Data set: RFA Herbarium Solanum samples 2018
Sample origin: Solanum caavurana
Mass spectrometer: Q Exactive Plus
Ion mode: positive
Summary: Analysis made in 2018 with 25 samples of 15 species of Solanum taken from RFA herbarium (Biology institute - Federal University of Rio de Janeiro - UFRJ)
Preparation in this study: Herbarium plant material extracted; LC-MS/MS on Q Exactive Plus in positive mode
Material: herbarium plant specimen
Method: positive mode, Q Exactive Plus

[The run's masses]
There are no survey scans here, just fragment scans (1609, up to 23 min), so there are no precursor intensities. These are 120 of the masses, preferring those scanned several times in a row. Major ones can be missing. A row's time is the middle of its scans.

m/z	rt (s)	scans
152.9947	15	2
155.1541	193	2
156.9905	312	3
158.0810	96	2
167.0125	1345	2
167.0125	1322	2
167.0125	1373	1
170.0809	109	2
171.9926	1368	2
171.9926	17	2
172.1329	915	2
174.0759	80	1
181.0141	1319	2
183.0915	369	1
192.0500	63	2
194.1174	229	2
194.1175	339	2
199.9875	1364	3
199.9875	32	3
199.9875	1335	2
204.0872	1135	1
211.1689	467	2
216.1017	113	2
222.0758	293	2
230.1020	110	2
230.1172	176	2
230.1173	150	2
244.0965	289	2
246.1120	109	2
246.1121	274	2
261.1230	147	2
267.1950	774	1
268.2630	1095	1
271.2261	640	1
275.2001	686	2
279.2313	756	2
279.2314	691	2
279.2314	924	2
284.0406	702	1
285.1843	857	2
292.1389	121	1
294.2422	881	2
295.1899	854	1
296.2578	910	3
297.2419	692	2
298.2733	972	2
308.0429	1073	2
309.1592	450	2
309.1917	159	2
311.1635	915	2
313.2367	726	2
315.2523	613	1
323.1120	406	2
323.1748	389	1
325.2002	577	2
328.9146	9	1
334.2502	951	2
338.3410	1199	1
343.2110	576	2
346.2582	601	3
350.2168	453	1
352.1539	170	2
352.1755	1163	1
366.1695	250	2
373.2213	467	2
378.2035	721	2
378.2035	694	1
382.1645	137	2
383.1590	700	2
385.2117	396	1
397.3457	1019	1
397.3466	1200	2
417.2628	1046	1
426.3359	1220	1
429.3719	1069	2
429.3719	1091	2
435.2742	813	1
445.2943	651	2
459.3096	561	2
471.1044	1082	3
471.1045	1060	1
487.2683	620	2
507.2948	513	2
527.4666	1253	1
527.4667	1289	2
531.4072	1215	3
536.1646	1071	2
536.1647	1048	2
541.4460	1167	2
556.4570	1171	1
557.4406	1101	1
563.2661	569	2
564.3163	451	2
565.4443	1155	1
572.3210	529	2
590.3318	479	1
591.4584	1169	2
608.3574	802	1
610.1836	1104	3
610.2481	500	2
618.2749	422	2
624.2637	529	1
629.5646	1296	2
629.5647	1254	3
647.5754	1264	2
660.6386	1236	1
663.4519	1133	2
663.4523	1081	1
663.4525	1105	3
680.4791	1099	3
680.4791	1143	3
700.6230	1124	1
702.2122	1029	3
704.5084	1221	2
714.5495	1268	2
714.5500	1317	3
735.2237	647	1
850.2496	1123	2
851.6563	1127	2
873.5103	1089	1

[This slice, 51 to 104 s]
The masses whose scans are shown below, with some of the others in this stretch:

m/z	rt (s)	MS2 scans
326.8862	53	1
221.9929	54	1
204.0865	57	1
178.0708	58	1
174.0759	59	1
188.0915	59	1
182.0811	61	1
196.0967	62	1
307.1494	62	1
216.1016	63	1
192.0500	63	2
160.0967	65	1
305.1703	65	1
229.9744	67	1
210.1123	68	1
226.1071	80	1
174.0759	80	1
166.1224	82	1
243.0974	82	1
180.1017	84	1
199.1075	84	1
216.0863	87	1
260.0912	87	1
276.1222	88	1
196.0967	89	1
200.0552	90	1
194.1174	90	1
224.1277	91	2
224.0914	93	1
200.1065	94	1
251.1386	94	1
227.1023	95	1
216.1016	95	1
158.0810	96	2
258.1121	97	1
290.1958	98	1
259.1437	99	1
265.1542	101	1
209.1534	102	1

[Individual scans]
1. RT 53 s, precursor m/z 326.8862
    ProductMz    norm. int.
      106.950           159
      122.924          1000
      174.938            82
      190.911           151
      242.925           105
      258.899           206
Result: Reads as inorganic or metal-containing ion.

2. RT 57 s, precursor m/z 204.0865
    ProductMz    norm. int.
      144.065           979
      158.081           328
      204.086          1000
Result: Ion formula C8H14NO5+; adduct and structure open. Class: Carboxylic acids and derivatives. This scan alone may not settle the call.
Peaks: 204.086: C8H14NO5+ (precursor); 158.081: C7H12NO3+ loss of CH2O2; 144.065: C6H10NO3+ loss of C2H4O2

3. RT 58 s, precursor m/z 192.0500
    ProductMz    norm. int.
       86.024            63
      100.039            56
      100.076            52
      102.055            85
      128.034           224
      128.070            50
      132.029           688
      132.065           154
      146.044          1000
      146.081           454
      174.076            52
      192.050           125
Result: Tentatively 2-(carboxymethylamino)butanedioic acid, O=C(O)CNC(CC(=O)O)C(=O)O (C6H9NO6, [M+H]+). Class: Carboxylic acids and derivatives.
Structure candidates for C6H9NO6 [M+H]+, most likely first: 2-(carboxymethylamino)butanedioic acid, O=C(O)CNC(CC(=O)O)C(=O)O (54%); something else (46%)
Peaks: 192.050: C6H10NO6+ (precursor); 146.044: C5H8NO4+ loss of CH2O2; 132.029: C4H6NO4+ loss of C2H4O2; 128.034: C5H6NO3+ loss of CH2O2 + H2O; 102.055: C4H8NO2+ loss of C2H2O4; 100.039: C4H6NO2+ loss of C2H4O4; 86.024: C3H4NO2+

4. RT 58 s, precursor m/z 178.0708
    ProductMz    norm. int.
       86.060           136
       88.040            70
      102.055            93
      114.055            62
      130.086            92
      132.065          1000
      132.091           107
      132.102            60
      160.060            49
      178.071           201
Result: Likely formula C6H11NO5 ([M+H]+, ion C6H12NO5+). Class: Carboxylic acids and derivatives.
Structure candidates for C6H11NO5 [M+H]+, most likely first: 2-(carboxymethylamino)-3-hydroxybutanoic acid, CC(O)C(NCC(=O)O)C(=O)O (35%); CNC(CC(O)C(=O)O)C(=O)O (in silico) (6%); something else (59%)
Peaks: 178.071: C6H12NO5+ (precursor); 160.060: C6H10NO4+ loss of H2O; 132.065: C5H10NO3+ loss of CH2O2; 114.055: C5H8NO2+ loss of CH2O2 + H2O; 102.055: C4H8NO2+ loss of C2H4O3; 88.040: C3H6NO2+ loss of C3H6O3; 86.060: C4H8NO+ loss of C2H4O4

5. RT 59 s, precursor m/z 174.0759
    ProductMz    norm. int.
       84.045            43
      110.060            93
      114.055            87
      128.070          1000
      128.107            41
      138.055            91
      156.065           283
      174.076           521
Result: Ion formula C7H12NO4+; adduct and structure open. Class: Carboxylic acids and derivatives.
Peaks: 174.076: C7H12NO4+ (precursor); 156.065: C7H10NO3+ loss of H2O; 138.055: C7H8NO2+ loss of 2 H2O; 128.070: C6H10NO2+ loss of CH2O2; 114.055: C5H8NO2+ loss of C2H4O2; 110.060: C6H8NO+ loss of CH2O2 + H2O; 84.045: C4H6NO+ loss of C3H6O3

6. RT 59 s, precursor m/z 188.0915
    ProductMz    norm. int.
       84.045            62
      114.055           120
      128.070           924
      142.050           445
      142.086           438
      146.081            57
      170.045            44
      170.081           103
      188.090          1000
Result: Likely formula C8H13NO4 ([M+H]+, ion C8H14NO4+). Class: Carboxylic acids and derivatives.
Structure candidates for C8H13NO4 [M+H]+, most likely first: 1-(2-carboxyethyl)pyrrolidine-2-carboxylic acid, O=C(O)CCN1CCCC1C(=O)O (50%); something else (50%)
Peaks: 188.090: C8H14NO4+ (precursor); 170.081: C8H12NO3+ loss of H2O; 146.081: C6H12NO3+ loss of C2H2O; 142.086: C7H12NO2+ loss of CH2O2; 142.050: C6H8NO3+ loss of C2H6O; 128.070: C6H10NO2+ loss of C2H4O2; 114.055: C5H8NO2+ loss of C3H6O2; 84.045: C4H6NO+

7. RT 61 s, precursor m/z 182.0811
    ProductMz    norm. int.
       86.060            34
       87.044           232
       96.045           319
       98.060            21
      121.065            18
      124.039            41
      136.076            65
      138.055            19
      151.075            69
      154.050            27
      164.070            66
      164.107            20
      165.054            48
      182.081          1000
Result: Ion formula C9H12NO3+; adduct and structure open.
Peaks: 182.081: C9H12NO3+ (precursor); 165.054: C9H9O3+ loss of NH3; 164.070: C9H10NO2+ loss of H2O; 154.050: C7H8NO3+ loss of C2H4; 138.055: C7H8NO2+ loss of C2H4O; 136.076: C8H10NO+ loss of CH2O2; 124.039: C6H6NO2+ loss of C3H6O; 121.065: C8H9O+ loss of CH3NO2; 98.060: C5H8NO+ loss of C4H4O2; 96.045: C5H6NO+ loss of C4H6O2; 87.044: C4H7O2+ loss of C5H5NO; 86.060: C4H8NO+ loss of C5H4O2

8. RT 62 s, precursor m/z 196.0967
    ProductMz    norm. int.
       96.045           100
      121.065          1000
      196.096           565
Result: Ion formula C10H14NO3+; adduct and structure open.
Peaks: 196.096: C10H14NO3+ (precursor); 121.065: C8H9O+ loss of C2H5NO2; 96.045: C5H6NO+

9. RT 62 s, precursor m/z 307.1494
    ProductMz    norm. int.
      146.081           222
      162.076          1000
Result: Ion formula probably C12H23N2O7+.
Peaks: 162.076: C6H12NO4+; 146.081: C6H12NO3+

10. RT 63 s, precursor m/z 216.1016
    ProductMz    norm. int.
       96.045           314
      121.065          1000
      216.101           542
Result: Likely formula C13H13NO2 ([M+H]+, ion C13H14NO2+).
Peaks: 216.101: C13H14NO2+ (precursor); 121.065: C8H9O+ loss of C5H5NO; 96.045: C5H6NO+

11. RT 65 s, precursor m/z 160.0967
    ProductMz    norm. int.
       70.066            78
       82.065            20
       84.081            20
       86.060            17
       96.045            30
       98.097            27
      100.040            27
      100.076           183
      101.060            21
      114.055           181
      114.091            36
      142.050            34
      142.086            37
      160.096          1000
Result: Likely formula C7H13NO3 ([M+H]+, ion C7H14NO3+).
Peaks: 160.096: C7H14NO3+ (precursor); 142.086: C7H12NO2+ loss of H2O; 114.091: C6H12NO+ loss of CH2O2; 114.055: C5H8NO2+ loss of C2H6O; 101.060: C5H9O2+ loss of C2H5NO; 100.076: C5H10NO+ loss of C2H4O2; 100.040: C4H6NO2+ loss of C3H8O; 98.097: C6H12N+ loss of CH2O3; 96.045: C5H6NO+; 86.060: C4H8NO+ loss of C3H6O2; 84.081: C5H10N+ loss of C2H4O3; 82.065: C5H8N+ loss of C2H6O3; 70.066: C4H8N+ loss of C3H6O3

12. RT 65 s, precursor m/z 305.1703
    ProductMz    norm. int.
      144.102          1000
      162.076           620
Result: Formula C13H24N2O6 ([M+H]+), rings plus double bonds: 3. No structure assigned.
Peaks: 162.076: C6H12NO4+; 144.102: C7H14NO2+

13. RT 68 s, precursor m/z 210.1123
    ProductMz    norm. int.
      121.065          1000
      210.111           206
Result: Ion formula probably C11H16NO3+.
Peaks: 210.111: C11H16NO3+ (precursor); 121.065: C8H9O+ loss of C3H7NO2

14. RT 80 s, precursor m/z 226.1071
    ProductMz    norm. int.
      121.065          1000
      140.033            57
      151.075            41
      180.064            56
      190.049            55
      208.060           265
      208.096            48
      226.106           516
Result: Ion formula C11H16NO4+; adduct and structure open.
Peaks: 226.106: C11H16NO4+ (precursor); 180.064: C9H10NO3+ loss of C2H6O; 151.075: C9H11O2+ loss of C2H5NO2; 140.033: C6H6NO3+ loss of C5H10O; 121.065: C8H9O+

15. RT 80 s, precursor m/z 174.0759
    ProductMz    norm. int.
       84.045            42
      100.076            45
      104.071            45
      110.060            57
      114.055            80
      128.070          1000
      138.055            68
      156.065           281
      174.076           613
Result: Ion formula C7H12NO4+; adduct and structure open. Class: Carboxylic acids and derivatives.
Peaks: 174.076: C7H12NO4+ (precursor); 156.065: C7H10NO3+ loss of H2O; 138.055: C7H8NO2+ loss of 2 H2O; 128.070: C6H10NO2+ loss of CH2O2; 114.055: C5H8NO2+ loss of C2H4O2; 110.060: C6H8NO+ loss of CH2O2 + H2O; 104.071: C4H10NO2+ loss of C3H2O2; 100.076: C5H10NO+ loss of C2H2O3; 84.045: C4H6NO+ loss of C3H6O3

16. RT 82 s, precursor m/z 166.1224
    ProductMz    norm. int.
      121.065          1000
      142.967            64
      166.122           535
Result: Ion formula C10H16NO+; adduct and structure open.
Peaks: 166.122: C10H16NO+ (precursor); 121.065: C8H9O+ loss of C2H7N

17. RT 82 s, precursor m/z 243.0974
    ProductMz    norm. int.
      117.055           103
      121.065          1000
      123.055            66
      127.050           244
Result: Tentatively Thymidine, Cc1cn(C2CC(O)C(CO)O2)c(=O)[nH]c1=O (C10H14N2O5, [M+H]+). Class: Pyrimidine nucleosides.
Structure candidates for C10H14N2O5 [M+H]+, most likely first: Thymidine, Cc1cn(C2CC(O)C(CO)O2)c(=O)[nH]c1=O (50%); CC=C1C(=O)NC(=O)N1C1CC(O)C(CO)O1 (4%); something else (46%)
Peaks: 127.050: C5H7N2O2+; 123.055: C6H7N2O+; 121.065: C8H9O+; 117.055: C5H9O3+

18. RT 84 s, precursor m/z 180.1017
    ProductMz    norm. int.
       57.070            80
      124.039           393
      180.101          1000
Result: Likely formula C10H13NO2 ([M+H]+, ion C10H14NO2+).
Structure candidates for C10H13NO2 [M+H]+, most likely first: 2-methylpropyl pyridine-2-carboxylate, CC(C)COC(=O)c1ccccn1 (34%); Butyl pyridine-2-carboxylate, CCCCOC(=O)c1ccccn1 (6%); 1-butylpyridin-1-ium-3-carboxylate, CCCC[n+]1cccc(C(=O)[O-])c1 (5%); something else (55%)
Peaks: 180.101: C10H14NO2+ (precursor); 124.039: C6H6NO2+ loss of C4H8; 57.070: C4H9+

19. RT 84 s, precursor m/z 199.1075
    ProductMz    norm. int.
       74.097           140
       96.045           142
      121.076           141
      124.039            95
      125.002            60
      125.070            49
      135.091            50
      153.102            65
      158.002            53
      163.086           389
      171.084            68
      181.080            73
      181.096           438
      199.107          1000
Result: Likely formula C9H14N2O3 ([M+H]+, ion C9H15N2O3+).
Structure candidates for C9H14N2O3 [M+H]+, most likely first: 2-Methyl-3-(2',3',4'-trihydroxybutyl)pyrazine, Cc1nccnc1CC(O)C(O)CO (12%); something else (88%)
Peaks: 199.107: C9H15N2O3+ (precursor); 181.096: C9H13N2O2+ loss of H2O; 163.086: C9H11N2O+ loss of 2 H2O; 153.102: C8H13N2O+ loss of CH2O2; 135.091: C8H11N2+ loss of CH2O2 + H2O; 125.070: C6H9N2O+ loss of C3H6O2; 124.039: C6H6NO2+ loss of C3H9NO; 121.076: C7H9N2+ loss of C2H6O3; 96.045: C5H6NO+; 74.097: C4H12N+

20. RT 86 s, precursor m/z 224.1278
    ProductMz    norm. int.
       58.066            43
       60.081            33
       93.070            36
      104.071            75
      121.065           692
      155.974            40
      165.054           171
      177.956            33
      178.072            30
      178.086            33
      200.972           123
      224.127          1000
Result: Ion formula C12H18NO3+; adduct and structure open.
Peaks: 224.127: C12H18NO3+ (precursor); 178.086: C10H12NO2+ loss of C2H6O; 165.054: C9H9O3+ loss of C3H9N; 121.065: C8H9O+; 104.071: C4H10NO2+; 93.070: C7H9+; 60.081: C3H10N+; 58.066: C3H8N+

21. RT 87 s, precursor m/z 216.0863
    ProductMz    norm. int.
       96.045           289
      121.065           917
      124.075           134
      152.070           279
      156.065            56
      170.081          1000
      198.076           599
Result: Likely formula C9H13NO5 ([M+H]+, ion C9H14NO5+). Class: Carboxylic acids and derivatives.
Peaks: 198.076: C9H12NO4+ loss of H2O; 170.081: C8H12NO3+ loss of CH2O2; 156.065: C7H10NO3+ loss of C2H4O2; 152.070: C8H10NO2+ loss of CH2O2 + H2O; 124.075: C7H10NO+ loss of C2H4O4; 121.065: C8H9O+ loss of CH5NO4; 96.045: C5H6NO+

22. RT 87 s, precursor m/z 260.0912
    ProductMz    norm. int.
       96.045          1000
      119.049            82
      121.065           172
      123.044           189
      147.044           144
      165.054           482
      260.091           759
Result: Likely formula C14H14NO4 ([M]+, ion C14H14NO4+).
Structure candidates for C14H14NO4 [M]+, most likely first: O=C(O)C(Cc1ccc(O)cc1)[n+]1cccc(O)c1 (in silico) (22%); something else (78%)
Peaks: 260.091: C14H14NO4+ (precursor); 165.054: C9H9O3+ loss of C5H5NO; 147.044: C9H7O2+; 123.044: C7H7O2+; 121.065: C8H9O+; 119.049: C8H7O+; 96.045: C5H6NO+

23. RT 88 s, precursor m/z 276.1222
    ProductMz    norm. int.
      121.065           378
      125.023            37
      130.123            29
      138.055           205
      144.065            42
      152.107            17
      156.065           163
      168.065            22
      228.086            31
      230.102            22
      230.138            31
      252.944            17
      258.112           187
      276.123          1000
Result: Ion formula probably C15H18NO4+.
Peaks: 276.123: C15H18NO4+ (precursor); 258.112: C15H16NO3+ loss of H2O; 168.065: C8H10NO3+; 156.065: C7H10NO3+; 152.107: C9H14NO+; 144.065: C6H10NO3+; 138.055: C7H8NO2+; 125.023: C6H5O3+; 121.065: C8H9O+

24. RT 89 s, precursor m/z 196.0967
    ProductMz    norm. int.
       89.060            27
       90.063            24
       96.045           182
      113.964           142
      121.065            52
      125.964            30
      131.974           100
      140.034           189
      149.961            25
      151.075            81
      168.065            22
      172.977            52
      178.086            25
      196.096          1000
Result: Ion formula probably C10H14NO3+.
Peaks: 196.096: C10H14NO3+ (precursor); 178.086: C10H12NO2+ loss of H2O; 168.065: C8H10NO3+ loss of C2H4; 151.075: C9H11O2+ loss of CH3NO; 140.034: C6H6NO3+ loss of C4H8; 121.065: C8H9O+ loss of C2H5NO2; 96.045: C5H6NO+; 89.060: C4H9O2+

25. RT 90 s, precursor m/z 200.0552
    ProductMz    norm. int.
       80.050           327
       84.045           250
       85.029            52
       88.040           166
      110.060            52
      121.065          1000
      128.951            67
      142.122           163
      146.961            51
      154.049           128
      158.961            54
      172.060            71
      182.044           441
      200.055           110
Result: Ion formula C8H10NO5+; adduct and structure open. Class: Carboxylic acids and derivatives.
Peaks: 200.055: C8H10NO5+ (precursor); 182.044: C8H8NO4+ loss of H2O; 172.060: C7H10NO4+ loss of CO; 154.049: C7H8NO3+ loss of CH2O2; 110.060: C6H8NO+ loss of C2H2O4; 88.040: C3H6NO2+; 85.029: C4H5O2+; 84.045: C4H6NO+; 80.050: C5H6N+

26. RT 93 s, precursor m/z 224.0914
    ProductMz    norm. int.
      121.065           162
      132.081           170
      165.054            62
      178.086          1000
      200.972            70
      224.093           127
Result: Likely formula C11H13NO4 ([M+H]+, ion C11H14NO4+). Class: Carboxylic acids and derivatives.
Structure candidates for C11H13NO4 [M+H]+, most likely first: 2-(carboxymethylamino)-3-phenylpropanoic acid, O=C(O)CNC(Cc1ccccc1)C(=O)O (34%); something else (66%)
Peaks: 224.093: C11H14NO4+ (precursor); 178.086: C10H12NO2+ loss of CH2O2; 165.054: C9H9O3+ loss of C2H5NO; 132.081: C9H10N+ loss of C2H4O4; 121.065: C8H9O+

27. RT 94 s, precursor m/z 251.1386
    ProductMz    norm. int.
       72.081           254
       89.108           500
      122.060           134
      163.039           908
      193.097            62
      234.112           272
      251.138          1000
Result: [M+H]+ of C13H18N2O3: Caffeoyl putrescin, NCCCCNC(=O)C=Cc1ccc(O)c(O)c1. Class: Cinnamic acids and derivatives.
Structure candidates for C13H18N2O3 [M+H]+, most likely first: Caffeoyl putrescin, NCCCCNC(=O)C=Cc1ccc(O)c(O)c1 (98%); something else (2%)
Peaks: 251.138: C13H19N2O3+ (precursor); 234.112: C13H16NO3+ loss of NH3; 193.097: C10H13N2O2+ loss of C3H6O; 163.039: C9H7O3+ caffeoyl acylium; 122.060: C7H8NO+; 89.108: C4H13N2+; 72.081: C4H10N+

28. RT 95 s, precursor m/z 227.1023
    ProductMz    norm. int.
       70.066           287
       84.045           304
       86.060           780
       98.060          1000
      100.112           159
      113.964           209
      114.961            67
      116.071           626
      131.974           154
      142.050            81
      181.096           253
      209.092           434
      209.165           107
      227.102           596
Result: Ion formula C10H15N2O4+; adduct and structure open. Class: Carboxylic acids and derivatives.
Peaks: 227.102: C10H15N2O4+ (precursor); 209.092: C10H13N2O3+ loss of H2O; 181.096: C9H13N2O2+ loss of CH2O2; 142.050: C6H8NO3+ loss of C4H7NO; 116.071: C5H10NO2+; 98.060: C5H8NO+; 86.060: C4H8NO+; 84.045: C4H6NO+; 70.066: C4H8N+

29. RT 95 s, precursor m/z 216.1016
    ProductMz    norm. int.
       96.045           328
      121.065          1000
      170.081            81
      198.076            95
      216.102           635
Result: Likely formula C13H13NO2 ([M+H]+, ion C13H14NO2+).
Structure candidates for C13H14NO2 [M]+, most likely first: Oc1ccc(CC[n+]2cccc(O)c2)cc1 (in silico) (19%); something else (81%)
Peaks: 216.102: C13H14NO2+ (precursor); 121.065: C8H9O+ loss of C5H5NO; 96.045: C5H6NO+

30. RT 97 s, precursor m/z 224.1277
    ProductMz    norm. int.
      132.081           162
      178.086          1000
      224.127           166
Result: Ion formula C12H18NO3+; adduct and structure open.
Peaks: 224.127: C12H18NO3+ (precursor); 178.086: C10H12NO2+ loss of C2H6O; 132.081: C9H10N+ loss of C3H8O3

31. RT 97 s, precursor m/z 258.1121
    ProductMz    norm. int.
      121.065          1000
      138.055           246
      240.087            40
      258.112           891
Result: Likely formula C15H15NO3 ([M+H]+, ion C15H16NO3+).
Structure candidates for C15H15NO3 [M+H]+, most likely first: Norcraugsodine, Oc1ccc(CCN=Cc2ccc(O)c(O)c2)cc1 (11%); 4-[(4-methoxyphenyl)methoxy]benzamide, COc1ccc(COc2ccc(C(N)=O)cc2)cc1 (3%); 4-[(4-methoxyphenyl)methylamino]benzoic acid, COc1ccc(CNc2ccc(C(=O)O)cc2)cc1 (3%); something else (83%)
Peaks: 258.112: C15H16NO3+ (precursor); 138.055: C7H8NO2+; 121.065: C8H9O+

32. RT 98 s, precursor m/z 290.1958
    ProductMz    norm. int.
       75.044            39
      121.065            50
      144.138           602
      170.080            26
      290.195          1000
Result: Likely formula C14H27NO5 ([M+H]+, ion C14H28NO5+).
Peaks: 290.195: C14H28NO5+ (precursor); 144.138: C8H18NO+; 121.065: C8H9O+; 75.044: C3H7O2+

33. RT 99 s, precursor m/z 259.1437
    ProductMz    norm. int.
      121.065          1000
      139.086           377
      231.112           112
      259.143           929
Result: Likely formula C15H18N2O2 ([M+H]+, ion C15H19N2O2+).
Structure candidates for C15H18N2O2 [M+H]+, most likely first: 4-[2-[(6-ethoxy-2-pyridinyl)amino]ethyl]phenol, CCOc1cccc(NCCc2ccc(O)cc2)n1 (19%); something else (81%)
Peaks: 259.143: C15H19N2O2+ (precursor); 231.112: C13H15N2O2+ loss of C2H4; 139.086: C7H11N2O+; 121.065: C8H9O+

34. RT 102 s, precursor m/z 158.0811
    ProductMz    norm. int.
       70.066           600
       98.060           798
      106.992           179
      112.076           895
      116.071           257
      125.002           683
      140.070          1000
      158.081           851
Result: Likely formula C7H11NO3 ([M+H]+, ion C7H12NO3+).
Structure candidates for C7H11NO3 [M+H]+, most likely first: N-acetylproline, CC(=O)N1CCCC1C(=O)O (34%); something else (66%)
Peaks: 158.081: C7H12NO3+ (precursor); 140.070: C7H10NO2+ loss of H2O; 116.071: C5H10NO2+ loss of C2H2O; 112.076: C6H10NO+ loss of CH2O2; 98.060: C5H8NO+ loss of C2H4O2; 70.066: C4H8N+ loss of C3H4O3

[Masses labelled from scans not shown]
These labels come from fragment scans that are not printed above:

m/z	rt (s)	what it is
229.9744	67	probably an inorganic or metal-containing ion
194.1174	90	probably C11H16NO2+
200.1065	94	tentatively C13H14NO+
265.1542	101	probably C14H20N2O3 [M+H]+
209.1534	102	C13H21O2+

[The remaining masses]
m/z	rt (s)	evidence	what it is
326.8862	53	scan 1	probably an inorganic or metal-containing ion
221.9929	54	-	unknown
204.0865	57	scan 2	probably C8H14NO5+
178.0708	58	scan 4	probably C6H11NO5 [M+H]+
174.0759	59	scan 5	C7H12NO4+
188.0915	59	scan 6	probably C8H13NO4 [M+H]+
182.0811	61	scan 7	C9H12NO3+
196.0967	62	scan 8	C10H14NO3+
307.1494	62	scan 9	tentatively C12H23N2O7+
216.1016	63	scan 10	probably C13H13NO2 [M+H]+
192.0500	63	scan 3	tentatively 2-(carboxymethylamino)butanedioic acid, C6H9NO6 [M+H]+
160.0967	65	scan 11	probably C7H13NO3 [M+H]+
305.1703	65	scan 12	probably C13H24N2O6 [M+H]+
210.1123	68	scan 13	tentatively C11H16NO3+
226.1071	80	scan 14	C11H16NO4+
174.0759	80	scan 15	C7H12NO4+
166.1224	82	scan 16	C10H16NO+
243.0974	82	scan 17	tentatively Thymidine, C10H14N2O5 [M+H]+
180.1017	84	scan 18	probably C10H13NO2 [M+H]+
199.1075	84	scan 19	probably C9H14N2O3 [M+H]+
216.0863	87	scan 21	probably C9H13NO5 [M+H]+
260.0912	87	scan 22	probably C14H14NO4 [M]+
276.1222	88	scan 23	tentatively C15H18NO4+
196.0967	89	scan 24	tentatively C10H14NO3+
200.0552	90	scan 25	C8H10NO5+
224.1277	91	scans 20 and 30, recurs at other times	C12H18NO3+ (perhaps background, or a peak's tail)
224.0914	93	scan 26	probably C11H13NO4 [M+H]+
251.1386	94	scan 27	Caffeoyl putrescin, C13H18N2O3 [M+H]+
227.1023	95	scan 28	C10H15N2O4+
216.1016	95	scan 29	probably C13H13NO2 [M+H]+
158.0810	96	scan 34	probably C7H11NO3 [M+H]+
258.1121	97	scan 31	probably C15H15NO3 [M+H]+
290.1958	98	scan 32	probably C14H27NO5 [M+H]+
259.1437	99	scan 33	probably C15H18N2O2 [M+H]+